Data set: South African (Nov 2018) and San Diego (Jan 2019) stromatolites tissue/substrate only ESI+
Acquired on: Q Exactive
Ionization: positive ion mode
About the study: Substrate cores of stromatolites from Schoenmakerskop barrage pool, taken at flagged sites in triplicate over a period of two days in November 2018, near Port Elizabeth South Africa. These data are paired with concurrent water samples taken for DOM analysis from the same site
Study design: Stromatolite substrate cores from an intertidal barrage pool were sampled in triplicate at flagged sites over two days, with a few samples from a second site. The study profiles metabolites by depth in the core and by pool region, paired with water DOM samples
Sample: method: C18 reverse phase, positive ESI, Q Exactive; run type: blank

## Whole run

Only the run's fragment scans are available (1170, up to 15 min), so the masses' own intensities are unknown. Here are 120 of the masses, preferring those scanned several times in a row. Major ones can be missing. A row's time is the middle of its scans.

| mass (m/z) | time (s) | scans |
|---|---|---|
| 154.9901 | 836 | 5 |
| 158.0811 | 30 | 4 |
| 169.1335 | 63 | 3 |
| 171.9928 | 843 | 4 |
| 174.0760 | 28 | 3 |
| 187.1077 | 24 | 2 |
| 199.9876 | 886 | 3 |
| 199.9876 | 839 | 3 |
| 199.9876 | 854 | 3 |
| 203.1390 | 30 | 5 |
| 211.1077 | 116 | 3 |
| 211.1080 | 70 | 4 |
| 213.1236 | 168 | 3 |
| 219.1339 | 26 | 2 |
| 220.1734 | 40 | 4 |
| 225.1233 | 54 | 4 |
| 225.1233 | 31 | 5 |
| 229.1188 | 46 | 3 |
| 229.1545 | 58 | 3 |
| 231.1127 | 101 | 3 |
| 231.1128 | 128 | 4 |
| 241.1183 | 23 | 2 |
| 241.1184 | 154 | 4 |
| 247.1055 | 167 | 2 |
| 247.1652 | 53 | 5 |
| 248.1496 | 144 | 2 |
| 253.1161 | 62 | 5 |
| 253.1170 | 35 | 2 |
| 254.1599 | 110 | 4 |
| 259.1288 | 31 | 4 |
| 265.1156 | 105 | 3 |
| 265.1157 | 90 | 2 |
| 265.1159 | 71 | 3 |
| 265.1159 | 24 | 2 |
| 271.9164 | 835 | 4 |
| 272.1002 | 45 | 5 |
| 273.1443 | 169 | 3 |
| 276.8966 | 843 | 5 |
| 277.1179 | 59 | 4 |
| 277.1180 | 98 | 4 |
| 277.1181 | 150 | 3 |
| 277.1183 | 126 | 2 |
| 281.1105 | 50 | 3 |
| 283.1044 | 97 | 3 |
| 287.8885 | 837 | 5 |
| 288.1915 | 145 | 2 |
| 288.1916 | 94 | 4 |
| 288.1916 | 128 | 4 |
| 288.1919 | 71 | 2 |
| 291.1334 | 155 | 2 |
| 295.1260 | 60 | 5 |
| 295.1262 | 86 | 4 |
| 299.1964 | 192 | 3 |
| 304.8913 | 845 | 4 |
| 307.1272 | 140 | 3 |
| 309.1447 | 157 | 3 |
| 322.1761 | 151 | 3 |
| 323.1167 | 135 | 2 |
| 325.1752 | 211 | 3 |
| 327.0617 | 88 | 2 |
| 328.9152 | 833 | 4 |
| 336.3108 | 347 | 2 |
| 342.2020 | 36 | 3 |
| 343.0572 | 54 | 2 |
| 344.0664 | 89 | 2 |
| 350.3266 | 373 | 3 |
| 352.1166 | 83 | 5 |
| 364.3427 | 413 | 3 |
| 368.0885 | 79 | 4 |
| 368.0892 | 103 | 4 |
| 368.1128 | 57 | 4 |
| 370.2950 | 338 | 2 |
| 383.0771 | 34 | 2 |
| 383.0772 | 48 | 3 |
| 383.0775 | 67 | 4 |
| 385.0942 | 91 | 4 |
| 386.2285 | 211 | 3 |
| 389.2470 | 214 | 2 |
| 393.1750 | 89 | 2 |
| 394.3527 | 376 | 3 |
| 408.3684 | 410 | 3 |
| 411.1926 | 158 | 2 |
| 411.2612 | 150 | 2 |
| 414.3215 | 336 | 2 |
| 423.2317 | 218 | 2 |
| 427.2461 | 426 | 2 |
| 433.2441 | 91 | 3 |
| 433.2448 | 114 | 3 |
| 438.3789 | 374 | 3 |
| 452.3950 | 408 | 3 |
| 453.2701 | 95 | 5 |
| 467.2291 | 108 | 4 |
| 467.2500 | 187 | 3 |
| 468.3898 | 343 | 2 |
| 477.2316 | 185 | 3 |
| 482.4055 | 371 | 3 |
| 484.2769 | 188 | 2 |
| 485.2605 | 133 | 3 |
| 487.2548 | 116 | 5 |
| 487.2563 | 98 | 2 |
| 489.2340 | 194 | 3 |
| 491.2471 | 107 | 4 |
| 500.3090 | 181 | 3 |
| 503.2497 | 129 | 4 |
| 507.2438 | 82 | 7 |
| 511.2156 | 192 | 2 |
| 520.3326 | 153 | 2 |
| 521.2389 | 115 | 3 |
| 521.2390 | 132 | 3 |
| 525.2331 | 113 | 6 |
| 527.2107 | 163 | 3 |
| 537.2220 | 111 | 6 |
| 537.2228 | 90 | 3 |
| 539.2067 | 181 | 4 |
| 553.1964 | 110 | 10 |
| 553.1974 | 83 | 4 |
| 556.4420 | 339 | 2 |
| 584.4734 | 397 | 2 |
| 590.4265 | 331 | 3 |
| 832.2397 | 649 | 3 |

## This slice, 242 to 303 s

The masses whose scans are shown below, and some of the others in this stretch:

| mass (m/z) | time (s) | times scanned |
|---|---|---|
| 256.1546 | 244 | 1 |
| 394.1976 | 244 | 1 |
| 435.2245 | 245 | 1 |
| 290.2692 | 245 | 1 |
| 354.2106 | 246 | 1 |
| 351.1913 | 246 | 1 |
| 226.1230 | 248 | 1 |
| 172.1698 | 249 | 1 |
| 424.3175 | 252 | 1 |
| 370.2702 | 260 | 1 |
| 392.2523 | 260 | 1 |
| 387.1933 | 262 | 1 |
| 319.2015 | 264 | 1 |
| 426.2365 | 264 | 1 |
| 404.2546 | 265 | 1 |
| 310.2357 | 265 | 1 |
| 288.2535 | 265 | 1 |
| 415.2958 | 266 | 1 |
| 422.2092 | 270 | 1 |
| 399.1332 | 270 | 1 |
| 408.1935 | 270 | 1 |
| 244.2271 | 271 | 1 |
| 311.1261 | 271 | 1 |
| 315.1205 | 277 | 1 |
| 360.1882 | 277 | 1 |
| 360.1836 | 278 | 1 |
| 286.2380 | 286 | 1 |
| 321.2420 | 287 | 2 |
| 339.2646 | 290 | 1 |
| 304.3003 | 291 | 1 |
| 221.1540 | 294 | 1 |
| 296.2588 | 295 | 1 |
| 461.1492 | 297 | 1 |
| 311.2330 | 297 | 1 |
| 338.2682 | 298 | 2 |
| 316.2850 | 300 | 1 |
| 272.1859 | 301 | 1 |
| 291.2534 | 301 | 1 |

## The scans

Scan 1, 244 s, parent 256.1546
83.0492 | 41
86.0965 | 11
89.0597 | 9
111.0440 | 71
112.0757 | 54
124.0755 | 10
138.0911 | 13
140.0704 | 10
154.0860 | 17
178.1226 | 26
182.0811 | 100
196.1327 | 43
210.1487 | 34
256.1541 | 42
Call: C13H22NO4+; most likely C13H21NO4 as [M+H]+. No structure assigned. (p = 0.91).
Possible structures for C13H21NO4 [M+H]+ (probability):
- COC(=O)C(CC(C)C)NCc1ccc(CO)o1: 0.15
- none of these: 0.85
Peak formulas, by exact mass:
- 83.0492: C5H7O+
- 86.0965: C5H12N+
- 89.0597: C4H9O2+
- 111.0440: C6H7O2+
- 112.0757: C6H10NO+
- 124.0755: C7H10NO+
- 138.0911: C8H12NO+
- 140.0704: C7H10NO2+
- 154.0860: C8H12NO2+
- 178.1226: C11H16NO+ (C2H6O3 lost)
- 182.0811: C9H12NO3+ (C4H10O lost)
- 196.1327: C11H18NO2+ (C2H4O2 lost)
- 210.1487: C12H20NO2+ (CH2O2 lost)
- 256.1541: C13H22NO4+ (precursor)

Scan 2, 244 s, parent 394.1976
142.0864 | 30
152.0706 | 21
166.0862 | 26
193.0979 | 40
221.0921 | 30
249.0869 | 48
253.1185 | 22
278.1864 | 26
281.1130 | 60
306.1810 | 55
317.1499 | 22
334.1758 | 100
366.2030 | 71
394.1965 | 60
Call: Ion formula probably C19H28N3O6+. (p = 0.79).
Peak formulas, by exact mass:
- 142.0864: C7H12NO2+
- 152.0706: C8H10NO2+
- 166.0862: C9H12NO2+
- 193.0979: C10H13N2O2+
- 221.0921: C11H13N2O3+
- 249.0869: C12H13N2O4+
- 253.1185: C12H17N2O4+
- 278.1864: C15H24N3O2+
- 281.1130: C13H17N2O5+
- 306.1810: C16H24N3O3+ (C3H4O3 lost)
- 317.1499: C17H21N2O4+ (C2H7NO2 lost)
- 334.1758: C17H24N3O4+ (C2H4O2 lost)
- 366.2030: C18H28N3O5+ (CO lost)
- 394.1965: C19H28N3O6+ (precursor)

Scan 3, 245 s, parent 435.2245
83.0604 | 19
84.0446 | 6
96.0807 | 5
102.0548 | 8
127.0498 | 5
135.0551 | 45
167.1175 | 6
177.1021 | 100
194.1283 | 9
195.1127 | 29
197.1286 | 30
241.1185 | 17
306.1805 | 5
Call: Ion formula probably C21H31N4O6+. This ion alone may not settle the call. (p = 0.73).
Peak formulas, by exact mass:
- 83.0604: C4H7N2+
- 84.0446: C4H6NO+
- 96.0807: C6H10N+
- 102.0548: C4H8NO2+
- 127.0498: C5H7N2O2+
- 135.0551: C7H7N2O+
- 167.1175: C9H15N2O+
- 177.1021: C10H13N2O+
- 194.1283: C10H16N3O+
- 195.1127: C10H15N2O2+
- 197.1286: C10H17N2O2+
- 241.1185: C11H17N2O4+
- 306.1805: C16H24N3O3+

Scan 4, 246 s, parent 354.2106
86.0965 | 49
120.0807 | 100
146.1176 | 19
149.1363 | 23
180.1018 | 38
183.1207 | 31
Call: Small ions: 146.1176 C7H16NO2+, 120.0807 C8H10N+, 86.0965 C5H12N+. Possible markers: 120.0807 (phenylalanine immonium), 86.0965 (leucine or isoleucine immonium). Ranked ion formulas (unconfirmed): C19H32NO3S+ 0.30.

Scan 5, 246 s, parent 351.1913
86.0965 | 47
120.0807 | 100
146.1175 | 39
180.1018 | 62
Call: C18H27N2O5+; most likely C18H26N2O5 as [M+H]+. No structure assigned. (p = 0.87).
Peak formulas, by exact mass:
- 86.0965: C5H12N+
- 120.0807: C8H10N+
- 146.1175: C7H16NO2+
- 180.1018: C10H14NO2+

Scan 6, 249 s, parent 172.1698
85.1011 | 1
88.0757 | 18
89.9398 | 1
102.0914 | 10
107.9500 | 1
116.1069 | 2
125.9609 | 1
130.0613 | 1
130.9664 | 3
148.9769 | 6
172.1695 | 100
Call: C10H22NO+; most likely C10H21NO as [M+H]+. No structure assigned. (p = 0.99).
Possible structures for C10H21NO [M+H]+ (probability):
- Decanamide, CCCCCCCCCC(N)=O: 0.12
- N,N-Dimethyloctanamide, CCCCCCCC(=O)N(C)C: 0.07
- none of these: 0.81
Peak formulas, by exact mass:
- 85.1011: C6H13+ (C4H9NO lost)
- 88.0757: C4H10NO+ (C6H12 lost)
- 102.0914: C5H12NO+ (C5H10 lost)
- 116.1069: C6H14NO+ (C4H8 lost)
- 172.1695: C10H22NO+ (precursor)

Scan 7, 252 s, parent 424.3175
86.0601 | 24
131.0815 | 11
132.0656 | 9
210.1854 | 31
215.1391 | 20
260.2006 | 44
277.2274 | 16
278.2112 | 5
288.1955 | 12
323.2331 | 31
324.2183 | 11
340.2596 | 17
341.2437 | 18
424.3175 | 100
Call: Ranked ion formulas (unconfirmed): C23H42N3O4+ 0.66. The first would be C23H41N3O4 as [M+H]+. Under C23H42N3O4+: fragments: 341.2437 C18H33N2O4+, 340.2596 C18H34N3O3+, 323.2331 C18H31N2O3+, 278.2112 C17H28NO2+, 277.2274 C17H29N2O+, 260.2006 C17H26NO+, 215.1391 C10H19N2O3+, 210.1854 C13H24NO+, 132.0656 C5H10NO3+, 131.0815 C5H11N2O2+, 86.0601 C4H8NO+.

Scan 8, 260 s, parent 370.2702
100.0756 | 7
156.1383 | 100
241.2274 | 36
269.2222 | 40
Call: The ion is C19H36N3O4+. (p = 0.97).
Peak formulas, by exact mass:
- 100.0756: C5H10NO+
- 156.1383: C9H18NO+
- 241.2274: C14H29N2O+
- 269.2222: C15H29N2O2+

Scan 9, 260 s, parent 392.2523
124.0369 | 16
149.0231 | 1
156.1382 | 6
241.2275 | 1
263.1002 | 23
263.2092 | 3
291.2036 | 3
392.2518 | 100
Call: Ion formula probably C19H35N3NaO4+. (p = 0.86).
Peak formulas, by exact mass:
- 124.0369: C4H7NNaO2+
- 149.0231: C8H5O3+
- 156.1382: C9H18NO+
- 241.2275: C14H29N2O+
- 263.1002: C11H16N2NaO4+
- 263.2092: C14H28N2NaO+
- 291.2036: C15H28N2NaO2+
- 392.2518: C19H35N3NaO4+ (precursor)

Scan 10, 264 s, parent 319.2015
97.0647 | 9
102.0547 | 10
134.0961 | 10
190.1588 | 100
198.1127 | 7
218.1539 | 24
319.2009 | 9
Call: Ion formula probably C18H27N2O3+. (p = 0.71).
Peak formulas, by exact mass:
- 97.0647: C6H9O+
- 102.0547: C4H8NO2+
- 134.0961: C9H12N+
- 190.1588: C13H20N+
- 198.1127: C10H16NO3+
- 218.1539: C14H20NO+
- 319.2009: C18H27N2O3+ (precursor)

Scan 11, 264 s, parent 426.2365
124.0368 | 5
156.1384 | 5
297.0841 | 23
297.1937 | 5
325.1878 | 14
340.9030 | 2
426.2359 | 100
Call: Ion formula probably C22H33N3NaO4+. (p = 0.68).
Peak formulas, by exact mass:
- 124.0368: C4H7NNaO2+
- 156.1384: C9H18NO+
- 297.0841: C14H14N2NaO4+
- 297.1937: C17H26N2NaO+
- 325.1878: C18H26N2NaO2+
- 426.2359: C22H33N3NaO4+ (precursor)

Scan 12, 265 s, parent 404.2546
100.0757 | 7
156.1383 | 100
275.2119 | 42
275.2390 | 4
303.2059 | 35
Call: Ion formula probably C22H34N3O4+. (p = 0.73).
Possible structures for C22H33N3O4 [M+H]+ (probability):
- CCC(C)(C(=O)NC1CCCCC1)N(CC1CCCO1)C(=O)c1ccc(=O)[nH]c1: 0.11
- CC(C)(CCN1CCOCC1)NC(=O)Oc1ccc(C2CC2)c(OCC2CC2)n1: 0.03
- none of these: 0.86
Peak formulas, by exact mass:
- 100.0757: C5H10NO+
- 156.1383: C9H18NO+
- 275.2119: C17H27N2O+
- 303.2059: C18H27N2O2+

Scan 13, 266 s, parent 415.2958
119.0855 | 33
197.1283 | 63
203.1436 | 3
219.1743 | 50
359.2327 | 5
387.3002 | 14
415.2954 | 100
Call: Ion formula probably C25H39N2O3+. (p = 0.82).
Peak formulas, by exact mass:
- 119.0855: C9H11+
- 197.1283: C10H17N2O2+
- 203.1436: C14H19O+
- 219.1743: C15H23O+
- 359.2327: C21H31N2O3+ (C4H8 lost)
- 387.3002: C24H39N2O2+ (CO lost)
- 415.2954: C25H39N2O3+ (precursor)

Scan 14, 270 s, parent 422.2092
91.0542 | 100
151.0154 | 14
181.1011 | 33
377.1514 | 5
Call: Small ions: 91.0542 C7H7+. Possible markers: 91.0542 (benzyl or tropylium). Ranked ion formulas (unconfirmed): C22H33NO5P+ 0.38.

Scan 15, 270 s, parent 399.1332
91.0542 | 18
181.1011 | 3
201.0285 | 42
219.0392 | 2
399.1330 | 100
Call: Ion formula probably C21H25ClNaO4+. (p = 0.52).
Peak formulas, by exact mass:
- 91.0542: C7H7+
- 181.1011: C14H13+
- 201.0285: C7H11ClNaO3+
- 219.0392: C7H13ClNaO4+
- 399.1330: C21H25ClNaO4+ (precursor)

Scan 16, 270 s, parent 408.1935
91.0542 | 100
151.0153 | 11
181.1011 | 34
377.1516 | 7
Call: Ranked ion formulas (unconfirmed): C20H27FN3O5+ 0.89; C22H31ClNO4+ 0.08. The first would be C20H26FN3O5 as [M+H]+. Under C20H27FN3O5+: fragments: 377.1516 C19H22FN2O5+, 181.1011 C14H13+, 151.0153 C3H4FN2O4+, 91.0542 C7H7+.

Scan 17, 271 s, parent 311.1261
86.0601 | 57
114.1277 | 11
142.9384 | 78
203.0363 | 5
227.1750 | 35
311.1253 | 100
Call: Small ions: 114.1277 C7H16N+, 86.0601 C4H8NO+.

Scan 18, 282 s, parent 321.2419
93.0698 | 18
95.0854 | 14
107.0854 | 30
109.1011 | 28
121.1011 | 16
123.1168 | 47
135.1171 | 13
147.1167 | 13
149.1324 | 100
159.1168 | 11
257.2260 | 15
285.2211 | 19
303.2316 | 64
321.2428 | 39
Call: The ion is C20H33O3+. (p = 1.00).
Peak formulas, by exact mass:
- 93.0698: C7H9+
- 95.0854: C7H11+
- 107.0854: C8H11+
- 109.1011: C8H13+
- 121.1011: C9H13+
- 123.1168: C9H15+
- 135.1171: C10H15+
- 147.1167: C11H15+
- 149.1324: C11H17+
- 159.1168: C12H15+
- 257.2260: C19H29+ (CH2O2 + H2O lost)
- 285.2211: C20H29O+ (2 H2O lost)
- 303.2316: C20H31O2+ (H2O lost)
- 321.2428: C20H33O3+ (precursor)

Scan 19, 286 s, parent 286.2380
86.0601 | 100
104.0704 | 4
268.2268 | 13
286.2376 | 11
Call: C16H32NO3+; most likely C16H31NO3 as [M+H]+. No structure assigned. (p = 0.94).
Peak formulas, by exact mass:
- 86.0601: C4H8NO+
- 104.0704: C4H10NO2+
- 268.2268: C16H30NO2+ (H2O lost)
- 286.2376: C16H32NO3+ (precursor)

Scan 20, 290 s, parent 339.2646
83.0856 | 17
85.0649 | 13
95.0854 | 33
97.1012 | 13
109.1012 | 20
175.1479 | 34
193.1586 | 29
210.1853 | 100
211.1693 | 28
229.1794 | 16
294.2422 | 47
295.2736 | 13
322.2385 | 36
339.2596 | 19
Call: Ion formula probably C19H35N2O3+. (p = 0.79).
Peak formulas, by exact mass:
- 83.0856: C6H11+
- 85.0649: C5H9O+
- 95.0854: C7H11+
- 97.1012: C7H13+
- 109.1012: C8H13+
- 175.1479: C13H19+
- 193.1586: C13H21O+
- 210.1853: C13H24NO+
- 211.1693: C13H23O2+
- 229.1794: C13H25O3+
- 294.2422: C18H32NO2+ (CH3NO lost)
- 295.2736: C18H35N2O+ (CO2 lost)
- 322.2385: C19H32NO3+ (NH3 lost)

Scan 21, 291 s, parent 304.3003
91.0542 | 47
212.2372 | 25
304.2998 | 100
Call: [M]+ of C21H38N: Benzododecinium, CCCCCCCCCCCC[N+](C)(C)Cc1ccccc1, or an isomer much like it. (p = 0.97).
Peak formulas, by exact mass:
- 91.0542: C7H7+
- 212.2372: C14H30N+ (C7H8 lost)
- 304.2998: C21H38N+ (precursor)

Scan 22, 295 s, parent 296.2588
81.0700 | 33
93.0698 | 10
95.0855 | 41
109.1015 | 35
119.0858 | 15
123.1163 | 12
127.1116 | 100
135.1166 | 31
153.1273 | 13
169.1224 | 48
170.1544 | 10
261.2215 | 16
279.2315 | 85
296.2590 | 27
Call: The ion is C18H34NO2+. (p = 0.99).
Peak formulas, by exact mass:
- 81.0700: C6H9+
- 93.0698: C7H9+
- 95.0855: C7H11+
- 109.1015: C8H13+
- 119.0858: C9H11+
- 123.1163: C9H15+
- 127.1116: C8H15O+
- 135.1166: C10H15+
- 153.1273: C10H17O+
- 169.1224: C10H17O2+
- 170.1544: C10H20NO+
- 261.2215: C18H29O+ (H2O + NH3 lost)
- 279.2315: C18H31O2+ (NH3 lost)
- 296.2590: C18H34NO2+ (precursor)

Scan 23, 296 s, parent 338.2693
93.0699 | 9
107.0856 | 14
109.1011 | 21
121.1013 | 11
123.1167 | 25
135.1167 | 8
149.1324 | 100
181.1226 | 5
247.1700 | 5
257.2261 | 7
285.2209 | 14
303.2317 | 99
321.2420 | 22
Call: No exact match. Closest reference: Oxandrolone, CC12COC(=O)CC1CCC1C2CCC2(C)C1CCC2(C)O ([M+NH4]+ 324.2533), shifted by +14.0157 (+CH2). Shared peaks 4, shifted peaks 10. So [M+NH4]+ of C20H32O3. The scaffold is a hypothesis.
Peak formulas, by exact mass:
- 93.0699: C7H9+
- 107.0856: C8H11+
- 109.1011: C8H13+
- 121.1013: C9H13+
- 123.1167: C9H15+
- 135.1167: C10H15+
- 149.1324: C11H17+
- 285.2209: C20H29O+ (2 H2O + NH3 lost)
- 303.2317: C20H31O2+ (H2O + NH3 lost)
- 321.2420: C20H33O3+ (NH3 lost)

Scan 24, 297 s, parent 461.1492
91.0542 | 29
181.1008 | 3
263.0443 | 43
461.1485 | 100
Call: Small ions: 91.0542 C7H7+. Possible markers: 91.0542 (benzyl or tropylium). Ranked ion formulas (unconfirmed): C21H25N4O6S+ 0.52; C29H21N2O4+ 0.23. The first would be C21H24N4O6S as [M+H]+.

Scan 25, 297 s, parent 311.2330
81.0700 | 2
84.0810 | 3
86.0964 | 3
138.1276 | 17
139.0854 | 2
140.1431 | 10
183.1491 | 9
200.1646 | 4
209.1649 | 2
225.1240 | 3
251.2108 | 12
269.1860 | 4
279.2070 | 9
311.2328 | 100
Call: The ion is C17H31N2O3+. (p = 0.93).
Peak formulas, by exact mass:
- 81.0700: C6H9+
- 84.0810: C5H10N+
- 86.0964: C5H12N+
- 138.1276: C9H16N+
- 140.1431: C9H18N+
- 183.1491: C10H19N2O+
- 200.1646: C11H22NO2+
- 209.1649: C12H21N2O+
- 225.1240: C11H17N2O3+ (C6H14 lost)
- 251.2108: C15H27N2O+ (C2H4O2 lost)
- 269.1860: C14H25N2O3+ (C3H6 lost)
- 279.2070: C16H27N2O2+ (CH4O lost)
- 311.2328: C17H31N2O3+ (precursor)

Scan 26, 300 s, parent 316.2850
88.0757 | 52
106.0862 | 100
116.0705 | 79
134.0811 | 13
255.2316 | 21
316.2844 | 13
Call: Likely N,N-bis(2-hydroxyethyl)tetradecanamide, CCCCCCCCCCCCCC(=O)N(CCO)CCO or a close isomer (C18H37NO3, [M+H]+). (p = 0.70). Likely class: Fatty Acyls.
Peak formulas, by exact mass:
- 88.0757: C4H10NO+
- 106.0862: C4H12NO2+
- 116.0705: C5H10NO2+
- 134.0811: C5H12NO3+
- 255.2316: C16H31O2+ (C2H7NO lost)
- 316.2844: C18H38NO3+ (precursor)

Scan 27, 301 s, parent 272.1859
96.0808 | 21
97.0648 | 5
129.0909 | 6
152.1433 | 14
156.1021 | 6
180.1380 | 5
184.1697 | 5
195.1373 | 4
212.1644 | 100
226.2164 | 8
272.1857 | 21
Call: The ion is C14H26NO4+. (p = 0.96).
Peak formulas, by exact mass:
- 96.0808: C6H10N+
- 97.0648: C6H9O+
- 129.0909: C7H13O2+
- 152.1433: C10H18N+
- 156.1021: C8H14NO2+
- 180.1380: C11H18NO+ (C3H8O3 lost)
- 184.1697: C11H22NO+ (C3H4O3 lost)
- 195.1373: C12H19O2+ (C2H7NO2 lost)
- 212.1644: C12H22NO2+ (C2H4O2 lost)
- 272.1857: C14H26NO4+ (precursor)

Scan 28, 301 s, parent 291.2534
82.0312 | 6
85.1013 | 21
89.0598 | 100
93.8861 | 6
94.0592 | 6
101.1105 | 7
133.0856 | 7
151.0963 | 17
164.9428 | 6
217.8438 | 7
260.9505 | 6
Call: C16H35O4+; most likely C16H34O4 as [M+H]+. No structure assigned. (p = 0.96). Likely class: Organooxygen compounds.
Peak formulas, by exact mass:
- 85.1013: C6H13+
- 151.0963: C6H15O4+

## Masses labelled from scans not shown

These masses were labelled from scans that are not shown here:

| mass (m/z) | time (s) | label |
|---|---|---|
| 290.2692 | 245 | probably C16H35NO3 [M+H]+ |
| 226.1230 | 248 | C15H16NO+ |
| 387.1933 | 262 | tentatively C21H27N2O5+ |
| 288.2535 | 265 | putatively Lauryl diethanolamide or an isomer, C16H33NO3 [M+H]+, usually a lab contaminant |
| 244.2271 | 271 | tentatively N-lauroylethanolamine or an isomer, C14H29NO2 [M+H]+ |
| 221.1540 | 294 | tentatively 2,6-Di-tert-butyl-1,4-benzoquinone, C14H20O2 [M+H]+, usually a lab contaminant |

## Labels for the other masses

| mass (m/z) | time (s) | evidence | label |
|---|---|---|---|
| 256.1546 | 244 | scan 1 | probably C13H21NO4 [M+H]+ |
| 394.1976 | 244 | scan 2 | tentatively C19H28N3O6+ |
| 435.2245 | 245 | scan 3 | tentatively C21H31N4O6+ |
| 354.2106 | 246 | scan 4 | unlabelled |
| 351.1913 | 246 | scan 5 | probably C18H26N2O5 [M+H]+ |
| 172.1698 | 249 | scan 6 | probably C10H21NO [M+H]+ |
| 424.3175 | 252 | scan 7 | unlabelled |
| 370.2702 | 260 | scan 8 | C19H36N3O4+ |
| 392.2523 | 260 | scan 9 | tentatively C19H35N3NaO4+ |
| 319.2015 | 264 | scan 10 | tentatively C18H27N2O3+ |
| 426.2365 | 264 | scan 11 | tentatively C22H33N3NaO4+ |
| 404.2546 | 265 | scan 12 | tentatively C22H34N3O4+ |
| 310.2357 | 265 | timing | probably [M+Na]+ of the molecule that gives 288.2535 (putatively Lauryl diethanolamide or an isomer), usually a lab contaminant |
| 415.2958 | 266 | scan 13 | tentatively C25H39N2O3+ |
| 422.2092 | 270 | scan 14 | unlabelled |
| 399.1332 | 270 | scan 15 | tentatively C21H25ClNaO4+ |
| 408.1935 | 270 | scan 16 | unlabelled |
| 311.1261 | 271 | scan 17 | unlabelled |
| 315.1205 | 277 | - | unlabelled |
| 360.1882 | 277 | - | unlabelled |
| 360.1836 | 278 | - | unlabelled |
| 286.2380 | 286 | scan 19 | probably C16H31NO3 [M+H]+ |
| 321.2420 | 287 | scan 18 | C20H33O3+ |
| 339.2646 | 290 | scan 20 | tentatively C19H35N2O3+ |
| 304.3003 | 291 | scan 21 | Benzododecinium or an isomer, C21H38N [M]+, usually a lab contaminant |
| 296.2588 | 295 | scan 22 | C18H34NO2+ |
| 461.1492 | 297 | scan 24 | unlabelled |
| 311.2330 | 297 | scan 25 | C17H31N2O3+ |
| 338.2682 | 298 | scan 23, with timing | probably C20H32O3 [M+NH4]+, though it may just be [M+Na]+ of the molecule that gives 316.2850 (likely N,N-bis(2-hydroxyethyl)tetradecanamide or an isomer), usually a lab contaminant |
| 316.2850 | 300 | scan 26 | likely N,N-bis(2-hydroxyethyl)tetradecanamide or an isomer, C18H37NO3 [M+H]+, usually a lab contaminant |
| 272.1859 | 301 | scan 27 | C14H26NO4+ |
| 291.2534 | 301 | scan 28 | probably C16H34O4 [M+H]+ |

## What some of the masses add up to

- At 265 s, 2 masses probably come from one molecule, putatively Lauryl diethanolamide or an isomer (C16H33NO3), usually a lab contaminant: 288.2535 [M+H]+ and 310.2357 [M+Na]+.